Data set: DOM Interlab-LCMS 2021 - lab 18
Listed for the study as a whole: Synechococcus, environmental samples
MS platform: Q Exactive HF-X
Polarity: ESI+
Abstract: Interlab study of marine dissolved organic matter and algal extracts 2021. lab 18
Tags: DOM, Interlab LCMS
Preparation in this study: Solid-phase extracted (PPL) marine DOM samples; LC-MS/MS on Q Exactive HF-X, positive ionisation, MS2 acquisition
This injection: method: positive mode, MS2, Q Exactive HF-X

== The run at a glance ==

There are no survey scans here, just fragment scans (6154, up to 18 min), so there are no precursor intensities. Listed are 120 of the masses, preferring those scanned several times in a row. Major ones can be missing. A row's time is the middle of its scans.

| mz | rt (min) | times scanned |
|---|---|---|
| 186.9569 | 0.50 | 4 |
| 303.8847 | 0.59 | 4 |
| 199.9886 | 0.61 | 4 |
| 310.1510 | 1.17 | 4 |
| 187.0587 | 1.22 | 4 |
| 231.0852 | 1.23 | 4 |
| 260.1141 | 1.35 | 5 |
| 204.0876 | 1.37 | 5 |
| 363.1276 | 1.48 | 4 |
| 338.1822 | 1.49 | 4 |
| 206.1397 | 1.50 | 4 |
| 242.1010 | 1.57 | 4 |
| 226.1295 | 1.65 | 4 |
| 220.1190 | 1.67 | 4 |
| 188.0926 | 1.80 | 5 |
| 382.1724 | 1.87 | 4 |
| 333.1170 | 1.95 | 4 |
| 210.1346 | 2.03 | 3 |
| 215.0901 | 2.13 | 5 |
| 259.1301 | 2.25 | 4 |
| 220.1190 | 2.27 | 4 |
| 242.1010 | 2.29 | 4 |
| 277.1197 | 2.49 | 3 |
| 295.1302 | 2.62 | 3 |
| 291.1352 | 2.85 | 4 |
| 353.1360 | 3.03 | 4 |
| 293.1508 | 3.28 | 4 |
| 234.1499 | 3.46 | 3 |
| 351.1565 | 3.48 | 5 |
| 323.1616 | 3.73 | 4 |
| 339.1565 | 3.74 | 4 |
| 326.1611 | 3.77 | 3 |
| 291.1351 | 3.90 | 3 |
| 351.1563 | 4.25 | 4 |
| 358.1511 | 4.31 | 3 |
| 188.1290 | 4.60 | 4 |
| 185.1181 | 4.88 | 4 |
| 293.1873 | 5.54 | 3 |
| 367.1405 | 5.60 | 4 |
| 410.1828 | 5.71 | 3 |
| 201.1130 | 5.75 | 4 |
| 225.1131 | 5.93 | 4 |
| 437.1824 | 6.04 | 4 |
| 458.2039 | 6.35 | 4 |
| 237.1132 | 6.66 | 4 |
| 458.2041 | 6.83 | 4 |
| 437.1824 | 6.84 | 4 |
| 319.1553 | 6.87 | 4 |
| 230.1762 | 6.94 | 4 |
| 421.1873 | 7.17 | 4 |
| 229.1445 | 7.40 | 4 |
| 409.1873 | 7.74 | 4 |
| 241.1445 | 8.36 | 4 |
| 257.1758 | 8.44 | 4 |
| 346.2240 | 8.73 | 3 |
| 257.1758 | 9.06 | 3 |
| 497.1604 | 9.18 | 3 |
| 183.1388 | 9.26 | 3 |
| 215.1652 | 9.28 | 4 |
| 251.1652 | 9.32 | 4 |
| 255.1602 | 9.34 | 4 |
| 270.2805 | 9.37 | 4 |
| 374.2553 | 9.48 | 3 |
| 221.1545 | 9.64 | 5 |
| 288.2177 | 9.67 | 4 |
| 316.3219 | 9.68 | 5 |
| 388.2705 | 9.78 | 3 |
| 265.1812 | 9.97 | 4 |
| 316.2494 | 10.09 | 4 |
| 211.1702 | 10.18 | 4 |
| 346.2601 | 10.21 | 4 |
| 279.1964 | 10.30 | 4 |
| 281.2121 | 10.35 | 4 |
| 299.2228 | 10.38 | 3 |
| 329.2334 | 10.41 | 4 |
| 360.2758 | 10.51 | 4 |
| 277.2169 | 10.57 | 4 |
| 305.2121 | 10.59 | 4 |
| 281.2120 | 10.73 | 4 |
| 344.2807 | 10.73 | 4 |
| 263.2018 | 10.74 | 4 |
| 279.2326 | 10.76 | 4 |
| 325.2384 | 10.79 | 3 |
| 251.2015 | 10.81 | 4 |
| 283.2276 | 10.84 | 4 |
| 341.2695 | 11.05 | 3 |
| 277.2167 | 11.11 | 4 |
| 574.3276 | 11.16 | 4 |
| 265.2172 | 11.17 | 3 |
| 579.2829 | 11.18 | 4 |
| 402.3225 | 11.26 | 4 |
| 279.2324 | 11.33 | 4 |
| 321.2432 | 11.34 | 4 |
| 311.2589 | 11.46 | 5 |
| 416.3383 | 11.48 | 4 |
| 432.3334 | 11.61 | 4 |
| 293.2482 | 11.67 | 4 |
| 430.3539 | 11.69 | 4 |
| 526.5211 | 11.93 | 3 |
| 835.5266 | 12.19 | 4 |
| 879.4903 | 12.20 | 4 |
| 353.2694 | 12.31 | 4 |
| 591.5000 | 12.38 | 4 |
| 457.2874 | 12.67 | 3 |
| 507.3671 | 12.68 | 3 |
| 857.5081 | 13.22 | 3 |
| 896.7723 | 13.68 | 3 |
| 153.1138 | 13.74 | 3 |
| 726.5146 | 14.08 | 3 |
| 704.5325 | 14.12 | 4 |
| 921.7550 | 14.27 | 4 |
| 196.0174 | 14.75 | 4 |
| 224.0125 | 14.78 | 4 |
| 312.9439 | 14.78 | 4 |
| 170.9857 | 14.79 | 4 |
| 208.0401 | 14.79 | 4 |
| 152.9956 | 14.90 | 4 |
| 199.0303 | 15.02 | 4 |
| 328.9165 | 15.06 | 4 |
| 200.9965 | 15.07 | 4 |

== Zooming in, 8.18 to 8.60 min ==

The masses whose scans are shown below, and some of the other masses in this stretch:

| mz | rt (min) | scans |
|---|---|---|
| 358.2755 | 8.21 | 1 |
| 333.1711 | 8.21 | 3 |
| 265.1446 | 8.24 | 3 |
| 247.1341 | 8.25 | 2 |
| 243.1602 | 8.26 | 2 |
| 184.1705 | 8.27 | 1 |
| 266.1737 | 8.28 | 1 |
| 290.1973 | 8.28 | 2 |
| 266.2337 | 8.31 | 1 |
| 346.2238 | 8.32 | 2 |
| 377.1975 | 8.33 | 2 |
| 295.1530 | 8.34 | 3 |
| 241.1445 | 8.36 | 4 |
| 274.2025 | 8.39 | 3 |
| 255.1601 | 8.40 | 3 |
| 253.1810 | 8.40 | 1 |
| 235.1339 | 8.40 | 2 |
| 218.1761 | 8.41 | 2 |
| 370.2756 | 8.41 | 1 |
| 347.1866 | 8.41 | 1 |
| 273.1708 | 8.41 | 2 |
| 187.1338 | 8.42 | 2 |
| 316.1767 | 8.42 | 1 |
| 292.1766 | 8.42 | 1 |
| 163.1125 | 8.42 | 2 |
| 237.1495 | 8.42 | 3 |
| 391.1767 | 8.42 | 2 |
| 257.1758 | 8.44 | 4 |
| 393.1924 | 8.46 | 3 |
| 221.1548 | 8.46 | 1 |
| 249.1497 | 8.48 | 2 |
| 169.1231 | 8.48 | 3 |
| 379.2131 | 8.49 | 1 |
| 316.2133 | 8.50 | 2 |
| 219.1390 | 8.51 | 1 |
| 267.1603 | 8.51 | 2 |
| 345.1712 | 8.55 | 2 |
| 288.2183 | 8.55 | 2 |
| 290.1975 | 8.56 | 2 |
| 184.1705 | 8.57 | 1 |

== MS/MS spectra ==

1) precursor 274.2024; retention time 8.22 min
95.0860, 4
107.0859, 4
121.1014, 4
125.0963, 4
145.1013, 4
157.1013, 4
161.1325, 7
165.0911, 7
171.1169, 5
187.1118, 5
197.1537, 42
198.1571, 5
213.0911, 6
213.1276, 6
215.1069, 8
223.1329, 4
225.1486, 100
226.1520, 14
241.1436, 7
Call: Likely formula C14H24O4 ([M+NH4]+, ion C14H28NO4+).
Fragment ions: 225.1486 C13H21O3+ | 197.1537 C12H21O2+ (C2H7NO2 lost) | 171.1169 C13H15+ | 161.1325 C12H17+ | 157.1013 C12H13+ | 145.1013 C11H13+ | 125.0963 C8H13O+ (C6H15NO3 lost) | 107.0859 C8H11+ | 95.0860 C7H11+ (C7H17NO4 lost)

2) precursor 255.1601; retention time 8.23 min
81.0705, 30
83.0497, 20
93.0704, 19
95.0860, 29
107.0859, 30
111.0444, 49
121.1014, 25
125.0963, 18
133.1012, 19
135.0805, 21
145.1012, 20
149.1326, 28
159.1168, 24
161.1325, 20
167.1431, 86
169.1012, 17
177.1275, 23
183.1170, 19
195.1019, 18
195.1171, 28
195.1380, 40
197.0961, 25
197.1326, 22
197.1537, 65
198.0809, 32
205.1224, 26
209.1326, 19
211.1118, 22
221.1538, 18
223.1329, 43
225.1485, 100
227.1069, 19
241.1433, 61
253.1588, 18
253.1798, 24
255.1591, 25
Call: Ion formula probably C14H23O4+.
Fragment ions: 255.1591 precursor | 241.1433 C13H21O4+ (CH2 lost) | 225.1485 C13H21O3+ (CH2O lost) | 223.1329 C13H19O3+ (CH4O lost) | 205.1224 C13H17O2+ | 197.1537 C12H21O2+ (C2H2O2 lost) | 195.1380 C12H19O2+ (C2H4O2 lost) | 195.1019 C11H15O3+ (C3H8O lost) | 183.1170 C14H15+ | 177.1275 C12H17O+ (C2H6O3 lost) | 169.1012 C13H13+ | 167.1431 C11H19O+ (C3H4O3 lost) | 161.1325 C12H17+ (C2H6O4 lost) | 159.1168 C12H15+ | 149.1326 C11H17+ (C3H6O4 lost) | 145.1012 C11H13+ | 135.0805 C9H11O+ (C5H12O3 lost) | 133.1012 C10H13+ (C4H10O4 lost) | 125.0963 C8H13O+ (C6H10O3 lost) | 111.0444 C6H7O2+ (C8H16O2 lost) | 107.0859 C8H11+ (C6H12O4 lost) | 95.0860 C7H11+ (C7H12O4 lost) | 93.0704 C7H9+ (C7H14O4 lost) | 83.0497 C5H7O+ (C9H16O3 lost) | 81.0705 C6H9+ (C8H14O4 lost)
Possible structures for C14H22O4 [M+H]+ (probability): 7% aspergillide A, CC1CCCC=CC2CCC(O)C(CC(=O)O1)O2 | 4% COC(=O)C1C(=O)OC(C)(C)C2CCC(C)CC12 | 89% other

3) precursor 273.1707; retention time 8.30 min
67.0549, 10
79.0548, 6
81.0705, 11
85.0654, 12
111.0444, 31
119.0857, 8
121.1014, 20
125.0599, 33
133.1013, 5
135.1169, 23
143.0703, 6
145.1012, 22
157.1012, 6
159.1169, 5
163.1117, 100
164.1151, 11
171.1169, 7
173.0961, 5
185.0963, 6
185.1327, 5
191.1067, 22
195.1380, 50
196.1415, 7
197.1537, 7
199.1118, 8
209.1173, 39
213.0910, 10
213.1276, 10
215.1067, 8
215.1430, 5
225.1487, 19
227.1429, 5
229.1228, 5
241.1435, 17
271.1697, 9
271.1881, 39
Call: Likely formula C14H24O5 ([M+H]+, ion C14H25O5+).
Fragment ions: 241.1435 C13H21O4+ (CH4O lost) | 225.1487 C13H21O3+ (CH4O2 lost) | 209.1173 C12H17O3+ | 197.1537 C12H21O2+ (C2H4O3 lost) | 195.1380 C12H19O2+ (C2H6O3 lost) | 191.1067 C12H15O2+ | 185.0963 C13H13O+ | 173.0961 C12H13O+ | 171.1169 C13H15+ | 163.1117 C11H15O+ | 159.1169 C12H15+ | 157.1012 C12H13+ | 145.1012 C11H13+ | 143.0703 C7H11O3+ (C7H14O2 lost) | 135.1169 C10H15+ (C4H10O5 lost) | 133.1013 C10H13+ | 125.0599 C7H9O2+ (C7H16O3 lost) | 119.0857 C9H11+ | 111.0444 C6H7O2+ (C8H18O3 lost) | 85.0654 C5H9O+ (C9H16O4 lost) | 81.0705 C6H9+ (C8H16O5 lost) | 79.0548 C6H7+ (C8H18O5 lost) | 67.0549 C5H7+

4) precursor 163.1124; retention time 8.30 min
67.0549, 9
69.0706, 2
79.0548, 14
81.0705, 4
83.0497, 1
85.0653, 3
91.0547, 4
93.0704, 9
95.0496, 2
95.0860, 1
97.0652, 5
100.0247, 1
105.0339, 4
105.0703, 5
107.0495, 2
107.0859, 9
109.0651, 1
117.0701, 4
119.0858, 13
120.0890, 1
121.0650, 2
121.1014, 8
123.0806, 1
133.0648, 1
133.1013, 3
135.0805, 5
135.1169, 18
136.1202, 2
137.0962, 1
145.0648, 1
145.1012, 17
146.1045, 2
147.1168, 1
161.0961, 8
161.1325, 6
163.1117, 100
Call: The ion is C11H15O+.
Fragment ions: 163.1117 precursor | 145.1012 C11H13+ (H2O lost) | 137.0962 C9H13O+ (C2H2 lost) | 135.1169 C10H15+ (CO lost) | 135.0805 C9H11O+ (C2H4 lost) | 133.1013 C10H13+ (CH2O lost) | 133.0648 C9H9O+ (C2H6 lost) | 123.0806 C8H11O+ (C3H4 lost) | 121.0650 C8H9O+ (C3H6 lost) | 119.0858 C9H11+ (C2H4O lost) | 117.0701 C9H9+ (C2H6O lost) | 109.0651 C7H9O+ (C4H6 lost) | 107.0859 C8H11+ (C3H4O lost) | 107.0495 C7H7O+ (C4H8 lost) | 105.0703 C8H9+ (C3H6O lost) | 105.0339 C7H5O+ (C4H10 lost) | 97.0652 C6H9O+ (C5H6 lost) | 95.0860 C7H11+ (C4H4O lost) | 95.0496 C6H7O+ (C5H8 lost) | 93.0704 C7H9+ (C4H6O lost) | 91.0547 C7H7+ (C4H8O lost) | 85.0653 C5H9O+ (C6H6 lost) | 83.0497 C5H7O+ (C6H8 lost) | 81.0705 C6H9+ (C5H6O lost) | 79.0548 C6H7+ (C5H8O lost) | 69.0706 C5H9+ (C6H6O lost) | 67.0549 C5H7+ (C6H8O lost)

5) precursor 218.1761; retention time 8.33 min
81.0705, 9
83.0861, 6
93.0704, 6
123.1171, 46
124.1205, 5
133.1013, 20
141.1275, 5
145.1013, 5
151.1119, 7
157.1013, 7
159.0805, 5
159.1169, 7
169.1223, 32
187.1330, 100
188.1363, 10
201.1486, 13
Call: The ion is C11H24NO3+.
Fragment ions: 201.1486 C11H21O3+ (NH3 lost) | 187.1330 C10H19O3+ (CH5N lost) | 169.1223 C10H17O2+ | 151.1119 C10H15O+ | 141.1275 C9H17O+ (C2H7NO2 lost) | 133.1013 C10H13+ | 123.1171 C9H15+ | 93.0704 C7H9+ | 83.0861 C6H11+ (C5H13NO3 lost) | 81.0705 C6H9+

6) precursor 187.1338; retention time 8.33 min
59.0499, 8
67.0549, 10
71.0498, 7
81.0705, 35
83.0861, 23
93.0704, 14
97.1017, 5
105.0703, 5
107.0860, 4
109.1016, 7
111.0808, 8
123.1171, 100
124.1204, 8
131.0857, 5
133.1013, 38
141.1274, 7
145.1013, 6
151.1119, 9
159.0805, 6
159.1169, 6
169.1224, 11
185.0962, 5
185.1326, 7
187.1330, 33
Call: The ion is C10H19O3+.
Fragment ions: 187.1330 precursor | 169.1224 C10H17O2+ (H2O lost) | 151.1119 C10H15O+ (2 H2O lost) | 141.1274 C9H17O+ (CH2O2 lost) | 133.1013 C10H13+ (3 H2O lost) | 123.1171 C9H15+ (CH2O2 + H2O lost) | 111.0808 C7H11O+ (C3H8O2 lost) | 109.1016 C8H13+ (C2H6O3 lost) | 107.0860 C8H11+ | 105.0703 C8H9+ | 97.1017 C7H13+ (C3H6O3 lost) | 93.0704 C7H9+ | 83.0861 C6H11+ (C4H8O3 lost) | 81.0705 C6H9+ (C4H10O3 lost) | 71.0498 C4H7O+ (C6H12O2 lost) | 67.0549 C5H7+ (C5H12O3 lost) | 59.0499 C3H7O+ (C7H12O2 lost)

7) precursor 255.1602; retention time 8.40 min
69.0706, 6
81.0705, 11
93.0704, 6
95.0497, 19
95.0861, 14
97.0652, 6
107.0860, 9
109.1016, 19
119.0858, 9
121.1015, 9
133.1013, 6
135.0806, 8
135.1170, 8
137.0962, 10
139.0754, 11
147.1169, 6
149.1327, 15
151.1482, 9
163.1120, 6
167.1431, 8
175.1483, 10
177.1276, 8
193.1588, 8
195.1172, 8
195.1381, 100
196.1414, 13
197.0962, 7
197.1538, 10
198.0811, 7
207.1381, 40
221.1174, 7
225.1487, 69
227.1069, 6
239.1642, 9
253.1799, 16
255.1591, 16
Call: Ion formula probably C14H23O4+.
Fragment ions: 255.1591 precursor | 225.1487 C13H21O3+ (CH2O lost) | 221.1174 C13H17O3+ | 207.1381 C13H19O2+ (CH4O2 lost) | 197.1538 C12H21O2+ (C2H2O2 lost) | 195.1381 C12H19O2+ (C2H4O2 lost) | 193.1588 C13H21O+ (CH2O3 lost) | 177.1276 C12H17O+ (C2H6O3 lost) | 175.1483 C13H19+ (CH4O4 lost) | 167.1431 C11H19O+ (C3H4O3 lost) | 163.1120 C11H15O+ (C3H8O3 lost) | 151.1482 C11H19+ (C3H4O4 lost) | 149.1327 C11H17+ (C3H6O4 lost) | 147.1169 C11H15+ (C3H8O4 lost) | 139.0754 C8H11O2+ (C6H12O2 lost) | 137.0962 C9H13O+ (C5H10O3 lost) | 135.1170 C10H15+ (C4H8O4 lost) | 135.0806 C9H11O+ (C5H12O3 lost) | 133.1013 C10H13+ (C4H10O4 lost) | 119.0858 C9H11+ (C5H12O4 lost) | 109.1016 C8H13+ (C6H10O4 lost) | 107.0860 C8H11+ (C6H12O4 lost) | 97.0652 C6H9O+ (C8H14O3 lost) | 95.0861 C7H11+ (C7H12O4 lost) | 95.0497 C6H7O+ (C8H16O3 lost) | 93.0704 C7H9+ (C7H14O4 lost) | 81.0705 C6H9+ (C8H14O4 lost) | 69.0706 C5H9+ (C9H14O4 lost)

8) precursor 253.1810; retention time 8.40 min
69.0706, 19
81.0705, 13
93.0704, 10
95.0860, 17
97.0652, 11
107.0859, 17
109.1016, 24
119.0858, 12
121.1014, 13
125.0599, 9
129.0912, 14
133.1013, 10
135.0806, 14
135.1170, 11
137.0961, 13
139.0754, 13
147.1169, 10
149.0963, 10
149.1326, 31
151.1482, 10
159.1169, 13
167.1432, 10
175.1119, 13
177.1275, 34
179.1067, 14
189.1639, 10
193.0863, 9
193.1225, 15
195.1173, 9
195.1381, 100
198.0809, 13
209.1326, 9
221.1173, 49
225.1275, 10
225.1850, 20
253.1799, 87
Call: The ion is C15H25O3+.
Fragment ions: 253.1799 precursor | 225.1850 C14H25O2+ (CO lost) | 195.1381 C12H19O2+ (C3H6O lost) | 193.1225 C12H17O2+ (C3H8O lost) | 189.1639 C14H21+ (CH2O2 + H2O lost) | 179.1067 C11H15O2+ (C4H10O lost) | 177.1275 C12H17O+ (C3H8O2 lost) | 175.1119 C12H15O+ | 167.1432 C11H19O+ (C4H6O2 lost) | 159.1169 C12H15+ | 151.1482 C11H19+ (C4H6O3 lost) | 149.1326 C11H17+ (C4H8O3 lost) | 149.0963 C10H13O+ (C5H12O2 lost) | 147.1169 C11H15+ (C4H10O3 lost) | 139.0754 C8H11O2+ (C7H14O lost) | 137.0961 C9H13O+ (C6H12O2 lost) | 135.1170 C10H15+ (C5H10O3 lost) | 135.0806 C9H11O+ (C6H14O2 lost) | 133.1013 C10H13+ (C5H12O3 lost) | 129.0912 C7H13O2+ (C8H12O lost) | 125.0599 C7H9O2+ (C8H16O lost) | 119.0858 C9H11+ (C6H14O3 lost) | 109.1016 C8H13+ (C7H12O3 lost) | 107.0859 C8H11+ (C7H14O3 lost) | 97.0652 C6H9O+ (C9H16O2 lost) | 95.0860 C7H11+ (C8H14O3 lost) | 93.0704 C7H9+ (C8H16O3 lost) | 81.0705 C6H9+ (C9H16O3 lost) | 69.0706 C5H9+ (C10H16O3 lost)

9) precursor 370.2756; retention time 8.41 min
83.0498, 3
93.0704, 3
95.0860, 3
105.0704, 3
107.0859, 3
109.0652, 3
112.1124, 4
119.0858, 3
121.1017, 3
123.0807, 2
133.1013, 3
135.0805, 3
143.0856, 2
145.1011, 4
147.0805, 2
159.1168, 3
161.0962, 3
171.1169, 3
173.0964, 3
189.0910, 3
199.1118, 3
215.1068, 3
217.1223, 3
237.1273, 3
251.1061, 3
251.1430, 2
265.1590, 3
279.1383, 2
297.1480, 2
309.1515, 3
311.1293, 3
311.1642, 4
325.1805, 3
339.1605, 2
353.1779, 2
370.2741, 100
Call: Ion formula probably C24H36NO2+.
Fragment ions: 370.2741 precursor | 217.1223 C14H17O2+ (C10H19N lost) | 215.1068 C14H15O2+ (C10H21N lost) | 199.1118 C14H15O+ (C10H21NO lost) | 189.0910 C12H13O2+ (C12H23N lost) | 173.0964 C12H13O+ (C12H23NO lost) | 171.1169 C13H15+ (C11H21NO2 lost) | 161.0962 C11H13O+ | 159.1168 C12H15+ | 147.0805 C10H11O+ | 145.1011 C11H13+ | 143.0856 C11H11+ | 135.0805 C9H11O+ | 133.1013 C10H13+ | 123.0807 C8H11O+ | 119.0858 C9H11+ | 112.1124 C7H14N+ | 109.0652 C7H9O+ | 107.0859 C8H11+ | 105.0704 C8H9+ | 95.0860 C7H11+ | 93.0704 C7H9+ | 83.0498 C5H7O+

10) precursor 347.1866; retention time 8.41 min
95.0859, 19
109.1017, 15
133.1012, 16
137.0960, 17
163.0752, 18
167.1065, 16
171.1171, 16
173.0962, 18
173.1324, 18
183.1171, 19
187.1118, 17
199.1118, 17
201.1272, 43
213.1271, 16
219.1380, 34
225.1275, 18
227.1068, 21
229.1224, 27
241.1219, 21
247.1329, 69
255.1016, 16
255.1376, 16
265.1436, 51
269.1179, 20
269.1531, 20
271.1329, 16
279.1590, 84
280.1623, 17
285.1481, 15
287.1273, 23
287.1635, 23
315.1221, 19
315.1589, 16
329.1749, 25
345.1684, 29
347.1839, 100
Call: The ion is C20H27O5+.
Fragment ions: 347.1839 precursor | 329.1749 C20H25O4+ (H2O lost) | 315.1589 C19H23O4+ (CH4O lost) | 287.1635 C18H23O3+ (C2H4O2 lost) | 287.1273 C17H19O4+ (C3H8O lost) | 285.1481 C18H21O3+ (C2H6O2 lost) | 279.1590 C16H23O4+ (C4H4O lost) | 271.1329 C17H19O3+ (C3H8O2 lost) | 269.1531 C18H21O2+ (C2H6O3 lost) | 269.1179 C17H17O3+ | 265.1436 C15H21O4+ (C5H6O lost) | 255.1376 C17H19O2+ (C3H8O3 lost) | 247.1329 C15H19O3+ (C5H8O2 lost) | 241.1219 C16H17O2+ (C4H10O3 lost) | 229.1224 C15H17O2+ (C5H10O3 lost) | 227.1068 C15H15O2+ (C5H12O3 lost) | 225.1275 C16H17O+ (C4H10O4 lost) | 219.1380 C14H19O2+ (C6H8O3 lost) | 213.1271 C15H17O+ (C5H10O4 lost) | 201.1272 C14H17O+ (C6H10O4 lost) | 199.1118 C14H15O+ (C6H12O4 lost) | 187.1118 C13H15O+ (C7H12O4 lost) | 183.1171 C14H15+ (C6H12O5 lost) | 173.1324 C13H17+ (C7H10O5 lost) | 173.0962 C12H13O+ (C8H14O4 lost) | 171.1171 C13H15+ (C7H12O5 lost) | 167.1065 C10H15O2+ (C10H12O3 lost) | 163.0752 C10H11O2+ (C10H16O3 lost) | 137.0960 C9H13O+ | 133.1012 C10H13+ | 109.1017 C8H13+ | 95.0859 C7H11+

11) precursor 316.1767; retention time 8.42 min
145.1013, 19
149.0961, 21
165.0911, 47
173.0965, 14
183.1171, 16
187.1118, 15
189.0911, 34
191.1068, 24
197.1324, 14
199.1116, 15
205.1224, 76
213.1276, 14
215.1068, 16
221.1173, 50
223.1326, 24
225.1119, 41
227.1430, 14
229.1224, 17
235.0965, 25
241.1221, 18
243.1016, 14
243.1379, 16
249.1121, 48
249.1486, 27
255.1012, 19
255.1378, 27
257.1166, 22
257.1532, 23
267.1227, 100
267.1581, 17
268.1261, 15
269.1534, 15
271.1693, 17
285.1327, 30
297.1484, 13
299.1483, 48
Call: Likely formula C15H22O6 ([M+NH4]+, ion C15H26NO6+).
Fragment ions: 299.1483 C15H23O6+ (NH3 lost) | 285.1327 C14H21O6+ (CH5N lost) | 267.1227 C14H19O5+ | 249.1121 C14H17O4+ | 235.0965 C13H15O4+ | 225.1119 C12H17O4+ (C3H9NO2 lost) | 223.1326 C13H19O3+ (C2H7NO3 lost) | 221.1173 C13H17O3+ | 215.1068 C14H15O2+ | 205.1224 C13H17O2+ | 199.1116 C14H15O+ | 191.1068 C12H15O2+ | 189.0911 C12H13O2+ | 187.1118 C13H15O+ | 183.1171 C14H15+ | 173.0965 C12H13O+ | 165.0911 C10H13O2+ (C5H13NO4 lost) | 149.0961 C10H13O+ (C5H13NO5 lost) | 145.1013 C11H13+

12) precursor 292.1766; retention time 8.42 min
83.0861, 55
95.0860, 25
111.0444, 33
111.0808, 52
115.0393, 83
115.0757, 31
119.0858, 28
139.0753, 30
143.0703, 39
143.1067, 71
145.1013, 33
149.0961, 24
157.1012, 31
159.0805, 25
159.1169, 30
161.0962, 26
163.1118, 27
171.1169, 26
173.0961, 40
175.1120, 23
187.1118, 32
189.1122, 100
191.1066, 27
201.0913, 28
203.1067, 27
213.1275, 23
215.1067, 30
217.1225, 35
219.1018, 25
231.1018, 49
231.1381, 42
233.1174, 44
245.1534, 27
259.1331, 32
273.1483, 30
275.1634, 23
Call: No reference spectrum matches. Tentative formulas, best first: C13H26NO6+ 0.25. Small ions: 171.1169 C13H15+, 159.1169 C12H15+, 157.1012 C12H13+, 145.1013 C11H13+, 115.0393 C5H7O3+, 111.0808 C7H11O+, 95.0860 C7H11+, 83.0861 C6H11+.

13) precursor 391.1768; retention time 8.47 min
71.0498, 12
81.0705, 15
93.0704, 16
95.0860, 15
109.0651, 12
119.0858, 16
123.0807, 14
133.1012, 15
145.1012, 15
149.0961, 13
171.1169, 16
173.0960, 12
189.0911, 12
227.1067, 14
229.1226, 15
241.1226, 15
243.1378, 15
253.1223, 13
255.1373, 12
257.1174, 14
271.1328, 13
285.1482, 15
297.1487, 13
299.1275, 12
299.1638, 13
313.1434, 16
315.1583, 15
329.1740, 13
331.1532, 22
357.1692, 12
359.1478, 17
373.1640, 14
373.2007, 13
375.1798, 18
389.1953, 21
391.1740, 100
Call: Tentatively Salvinorin B, COC(=O)C1CC(O)C(=O)C2C1(C)CCC1C(=O)OC(c3ccoc3)CC12C (C21H26O7, [M+H]+).
Fragment ions: 391.1740 precursor | 373.1640 C21H25O6+ (H2O lost) | 359.1478 C20H23O6+ (CH4O lost) | 331.1532 C19H23O5+ (C2H4O2 lost) | 329.1740 C20H25O4+ (CH2O3 lost) | 315.1583 C19H23O4+ (C2H4O3 lost) | 313.1434 C19H21O4+ (C2H6O3 lost) | 299.1638 C19H23O3+ (C2H4O4 lost) | 299.1275 C18H19O4+ (C3H8O3 lost) | 297.1487 C19H21O3+ (C2H6O4 lost) | 285.1482 C18H21O3+ (C3H6O4 lost) | 271.1328 C17H19O3+ (C4H8O4 lost) | 257.1174 C16H17O3+ (C5H10O4 lost) | 255.1373 C17H19O2+ (C4H8O5 lost) | 253.1223 C17H17O2+ (C4H10O5 lost) | 243.1378 C16H19O2+ (C5H8O5 lost) | 241.1226 C16H17O2+ (C5H10O5 lost) | 229.1226 C15H17O2+ (C6H10O5 lost) | 227.1067 C15H15O2+ (C6H12O5 lost) | 189.0911 C12H13O2+ | 173.0960 C12H13O+ | 171.1169 C13H15+ | 149.0961 C10H13O+ | 145.1012 C11H13+ | 133.1012 C10H13+ | 123.0807 C8H11O+ | 119.0858 C9H11+ | 109.0651 C7H9O+ | 95.0860 C7H11+ | 93.0704 C7H9+ | 81.0705 C6H9+ | 71.0498 C4H7O+
Possible structures for C21H26O7 [M+H]+ (probability): 66% Salvinorin B, COC(=O)C1CC(O)C(=O)C2C1(C)CCC1C(=O)OC(c3ccoc3)CC12C | 5% COC1C2(C(C)C)OC2C2OC23C2(C)CC(O)C4=C(COC4=O)C2CC2OC213 | 29% other

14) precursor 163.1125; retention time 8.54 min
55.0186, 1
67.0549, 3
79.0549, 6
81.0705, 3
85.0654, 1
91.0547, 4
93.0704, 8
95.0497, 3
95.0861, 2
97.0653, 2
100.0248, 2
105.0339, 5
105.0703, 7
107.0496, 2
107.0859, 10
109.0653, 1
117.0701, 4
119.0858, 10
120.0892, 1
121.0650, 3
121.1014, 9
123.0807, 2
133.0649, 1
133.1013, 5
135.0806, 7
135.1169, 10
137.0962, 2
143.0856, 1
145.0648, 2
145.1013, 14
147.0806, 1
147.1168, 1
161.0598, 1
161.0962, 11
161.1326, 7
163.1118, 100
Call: The ion is C11H15O+.
Fragment ions: 163.1118 precursor | 147.0806 C10H11O+ (CH4 lost) | 145.1013 C11H13+ (H2O lost) | 137.0962 C9H13O+ (C2H2 lost) | 135.1169 C10H15+ (CO lost) | 135.0806 C9H11O+ (C2H4 lost) | 133.1013 C10H13+ (CH2O lost) | 133.0649 C9H9O+ (C2H6 lost) | 123.0807 C8H11O+ (C3H4 lost) | 121.0650 C8H9O+ (C3H6 lost) | 119.0858 C9H11+ (C2H4O lost) | 117.0701 C9H9+ (C2H6O lost) | 109.0653 C7H9O+ (C4H6 lost) | 107.0859 C8H11+ (C3H4O lost) | 107.0496 C7H7O+ (C4H8 lost) | 105.0703 C8H9+ (C3H6O lost) | 105.0339 C7H5O+ (C4H10 lost) | 97.0653 C6H9O+ (C5H6 lost) | 95.0861 C7H11+ (C4H4O lost) | 95.0497 C6H7O+ (C5H8 lost) | 93.0704 C7H9+ (C4H6O lost) | 91.0547 C7H7+ (C4H8O lost) | 85.0654 C5H9O+ (C6H6 lost) | 81.0705 C6H9+ (C5H6O lost) | 79.0549 C6H7+ (C5H8O lost) | 67.0549 C5H7+ (C6H8O lost) | 55.0186 C3H3O+ (C8H12 lost)

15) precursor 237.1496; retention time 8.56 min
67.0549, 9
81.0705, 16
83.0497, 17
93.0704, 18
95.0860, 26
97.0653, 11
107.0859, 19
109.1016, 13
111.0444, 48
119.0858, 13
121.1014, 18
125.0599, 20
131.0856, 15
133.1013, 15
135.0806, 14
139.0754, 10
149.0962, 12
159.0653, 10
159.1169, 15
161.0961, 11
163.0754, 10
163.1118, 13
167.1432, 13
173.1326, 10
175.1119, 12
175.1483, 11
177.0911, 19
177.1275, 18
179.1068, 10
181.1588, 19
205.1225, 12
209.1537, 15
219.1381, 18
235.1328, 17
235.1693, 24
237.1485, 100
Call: The ion is C14H21O3+.
Fragment ions: 237.1485 precursor | 219.1381 C14H19O2+ (H2O lost) | 209.1537 C13H21O2+ (CO lost) | 205.1225 C13H17O2+ (CH4O lost) | 181.1588 C12H21O+ (C2O2 lost) | 179.1068 C11H15O2+ (C3H6O lost) | 177.1275 C12H17O+ (C2H4O2 lost) | 177.0911 C11H13O2+ (C3H8O lost) | 175.1483 C13H19+ (CH2O3 lost) | 175.1119 C12H15O+ (C2H6O2 lost) | 173.1326 C13H17+ (CH2O2 + H2O lost) | 167.1432 C11H19O+ (C3H2O2 lost) | 163.1118 C11H15O+ (C3H6O2 lost) | 163.0754 C10H11O2+ (C4H10O lost) | 161.0961 C11H13O+ (C3H8O2 lost) | 159.1169 C12H15+ (C2H6O3 lost) | 149.0962 C10H13O+ (C4H8O2 lost) | 139.0754 C8H11O2+ (C6H10O lost) | 135.0806 C9H11O+ (C5H10O2 lost) | 133.1013 C10H13+ (C4H8O3 lost) | 131.0856 C10H11+ (C4H10O3 lost) | 125.0599 C7H9O2+ (C7H12O lost) | 119.0858 C9H11+ (C5H10O3 lost) | 111.0444 C6H7O2+ (C8H14O lost) | 109.1016 C8H13+ (C6H8O3 lost) | 107.0859 C8H11+ (C6H10O3 lost) | 97.0653 C6H9O+ (C8H12O2 lost) | 95.0860 C7H11+ (C7H10O3 lost) | 93.0704 C7H9+ (C7H12O3 lost) | 83.0497 C5H7O+ (C9H14O2 lost) | 81.0705 C6H9+ (C8H12O3 lost) | 67.0549 C5H7+ (C9H14O3 lost)

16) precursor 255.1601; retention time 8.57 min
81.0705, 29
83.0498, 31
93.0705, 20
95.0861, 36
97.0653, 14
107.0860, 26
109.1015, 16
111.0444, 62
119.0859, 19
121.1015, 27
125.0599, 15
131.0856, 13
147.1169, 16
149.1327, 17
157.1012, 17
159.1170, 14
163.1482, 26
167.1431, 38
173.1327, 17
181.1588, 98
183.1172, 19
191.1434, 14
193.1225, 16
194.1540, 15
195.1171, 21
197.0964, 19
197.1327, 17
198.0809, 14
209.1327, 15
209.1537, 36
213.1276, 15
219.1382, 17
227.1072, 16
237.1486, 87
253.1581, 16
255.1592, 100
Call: The ion is C14H23O4+.
Fragment ions: 255.1592 precursor | 237.1486 C14H21O3+ (H2O lost) | 219.1382 C14H19O2+ (2 H2O lost) | 209.1537 C13H21O2+ (CH2O2 lost) | 193.1225 C12H17O2+ (C2H6O2 lost) | 191.1434 C13H19O+ (CH2O2 + H2O lost) | 183.1172 C14H15+ | 181.1588 C12H21O+ (C2H2O3 lost) | 173.1327 C13H17+ | 167.1431 C11H19O+ (C3H4O3 lost) | 163.1482 C12H19+ (C2H4O4 lost) | 159.1170 C12H15+ | 157.1012 C12H13+ | 149.1327 C11H17+ (C3H6O4 lost) | 147.1169 C11H15+ (C3H8O4 lost) | 131.0856 C10H11+ | 125.0599 C7H9O2+ (C7H14O2 lost) | 119.0859 C9H11+ (C5H12O4 lost) | 111.0444 C6H7O2+ (C8H16O2 lost) | 109.1015 C8H13+ (C6H10O4 lost) | 107.0860 C8H11+ (C6H12O4 lost) | 97.0653 C6H9O+ (C8H14O3 lost) | 95.0861 C7H11+ (C7H12O4 lost) | 93.0705 C7H9+ (C7H14O4 lost) | 83.0498 C5H7O+ (C9H16O3 lost) | 81.0705 C6H9+ (C8H14O4 lost)

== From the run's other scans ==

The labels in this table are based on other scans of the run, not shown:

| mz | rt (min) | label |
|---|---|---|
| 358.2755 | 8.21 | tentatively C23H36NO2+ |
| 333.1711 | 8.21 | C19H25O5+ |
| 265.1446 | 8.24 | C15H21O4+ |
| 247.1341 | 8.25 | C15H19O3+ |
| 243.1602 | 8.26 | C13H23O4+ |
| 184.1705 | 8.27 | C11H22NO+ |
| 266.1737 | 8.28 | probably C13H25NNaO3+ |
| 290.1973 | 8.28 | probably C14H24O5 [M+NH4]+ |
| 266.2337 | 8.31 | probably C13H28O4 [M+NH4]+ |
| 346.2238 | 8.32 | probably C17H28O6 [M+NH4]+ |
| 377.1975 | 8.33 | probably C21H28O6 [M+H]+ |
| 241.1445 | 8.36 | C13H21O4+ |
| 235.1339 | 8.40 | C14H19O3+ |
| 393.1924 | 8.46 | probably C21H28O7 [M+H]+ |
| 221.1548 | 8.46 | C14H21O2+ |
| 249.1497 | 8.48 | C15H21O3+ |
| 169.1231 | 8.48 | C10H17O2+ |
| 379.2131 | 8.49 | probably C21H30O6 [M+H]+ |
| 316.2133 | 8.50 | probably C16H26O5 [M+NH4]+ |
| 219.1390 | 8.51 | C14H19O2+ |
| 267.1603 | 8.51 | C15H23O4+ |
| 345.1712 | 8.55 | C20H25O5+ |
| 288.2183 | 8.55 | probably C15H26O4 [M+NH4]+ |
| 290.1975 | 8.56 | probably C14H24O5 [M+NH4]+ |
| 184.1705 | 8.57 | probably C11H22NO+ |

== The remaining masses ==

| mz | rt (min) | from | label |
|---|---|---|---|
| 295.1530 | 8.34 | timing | probably [M+Na]+ of the molecule that gives 273.1708 (C14H24O5) |
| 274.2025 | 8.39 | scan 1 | probably C14H24O4 [M+NH4]+ |
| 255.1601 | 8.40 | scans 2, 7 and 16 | tentatively C14H23O4+ |
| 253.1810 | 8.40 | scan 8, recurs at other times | C15H25O3+ (perhaps background, or a peak's tail) |
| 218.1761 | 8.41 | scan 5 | C11H24NO3+ |
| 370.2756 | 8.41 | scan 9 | tentatively C24H36NO2+ |
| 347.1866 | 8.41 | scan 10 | C20H27O5+ |
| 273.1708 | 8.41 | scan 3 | probably C14H24O5 [M+H]+ |
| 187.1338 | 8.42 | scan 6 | C10H19O3+ |
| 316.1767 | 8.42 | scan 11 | probably C15H22O6 [M+NH4]+ |
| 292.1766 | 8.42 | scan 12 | no label |
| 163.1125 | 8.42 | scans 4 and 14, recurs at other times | C11H15O+ (perhaps background, or a peak's tail) |
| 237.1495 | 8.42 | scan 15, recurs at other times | C14H21O3+ (perhaps background, or a peak's tail) |
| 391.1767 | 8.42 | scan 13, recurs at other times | tentatively Salvinorin B, C21H26O7 [M+H]+ (perhaps background, or a peak's tail) |
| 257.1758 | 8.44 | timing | probably [M+H]+ of the molecule that gives 274.2025 (C14H24O4) |

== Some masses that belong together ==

- At 8.39 min, 2 masses probably come from one molecule, C14H24O4: 274.2025 [M+NH4]+ and 257.1758 [M+H]+.
- At 8.41 min, 2 masses probably come from one molecule, C14H24O5: 273.1708 [M+H]+ and 295.1530 [M+Na]+.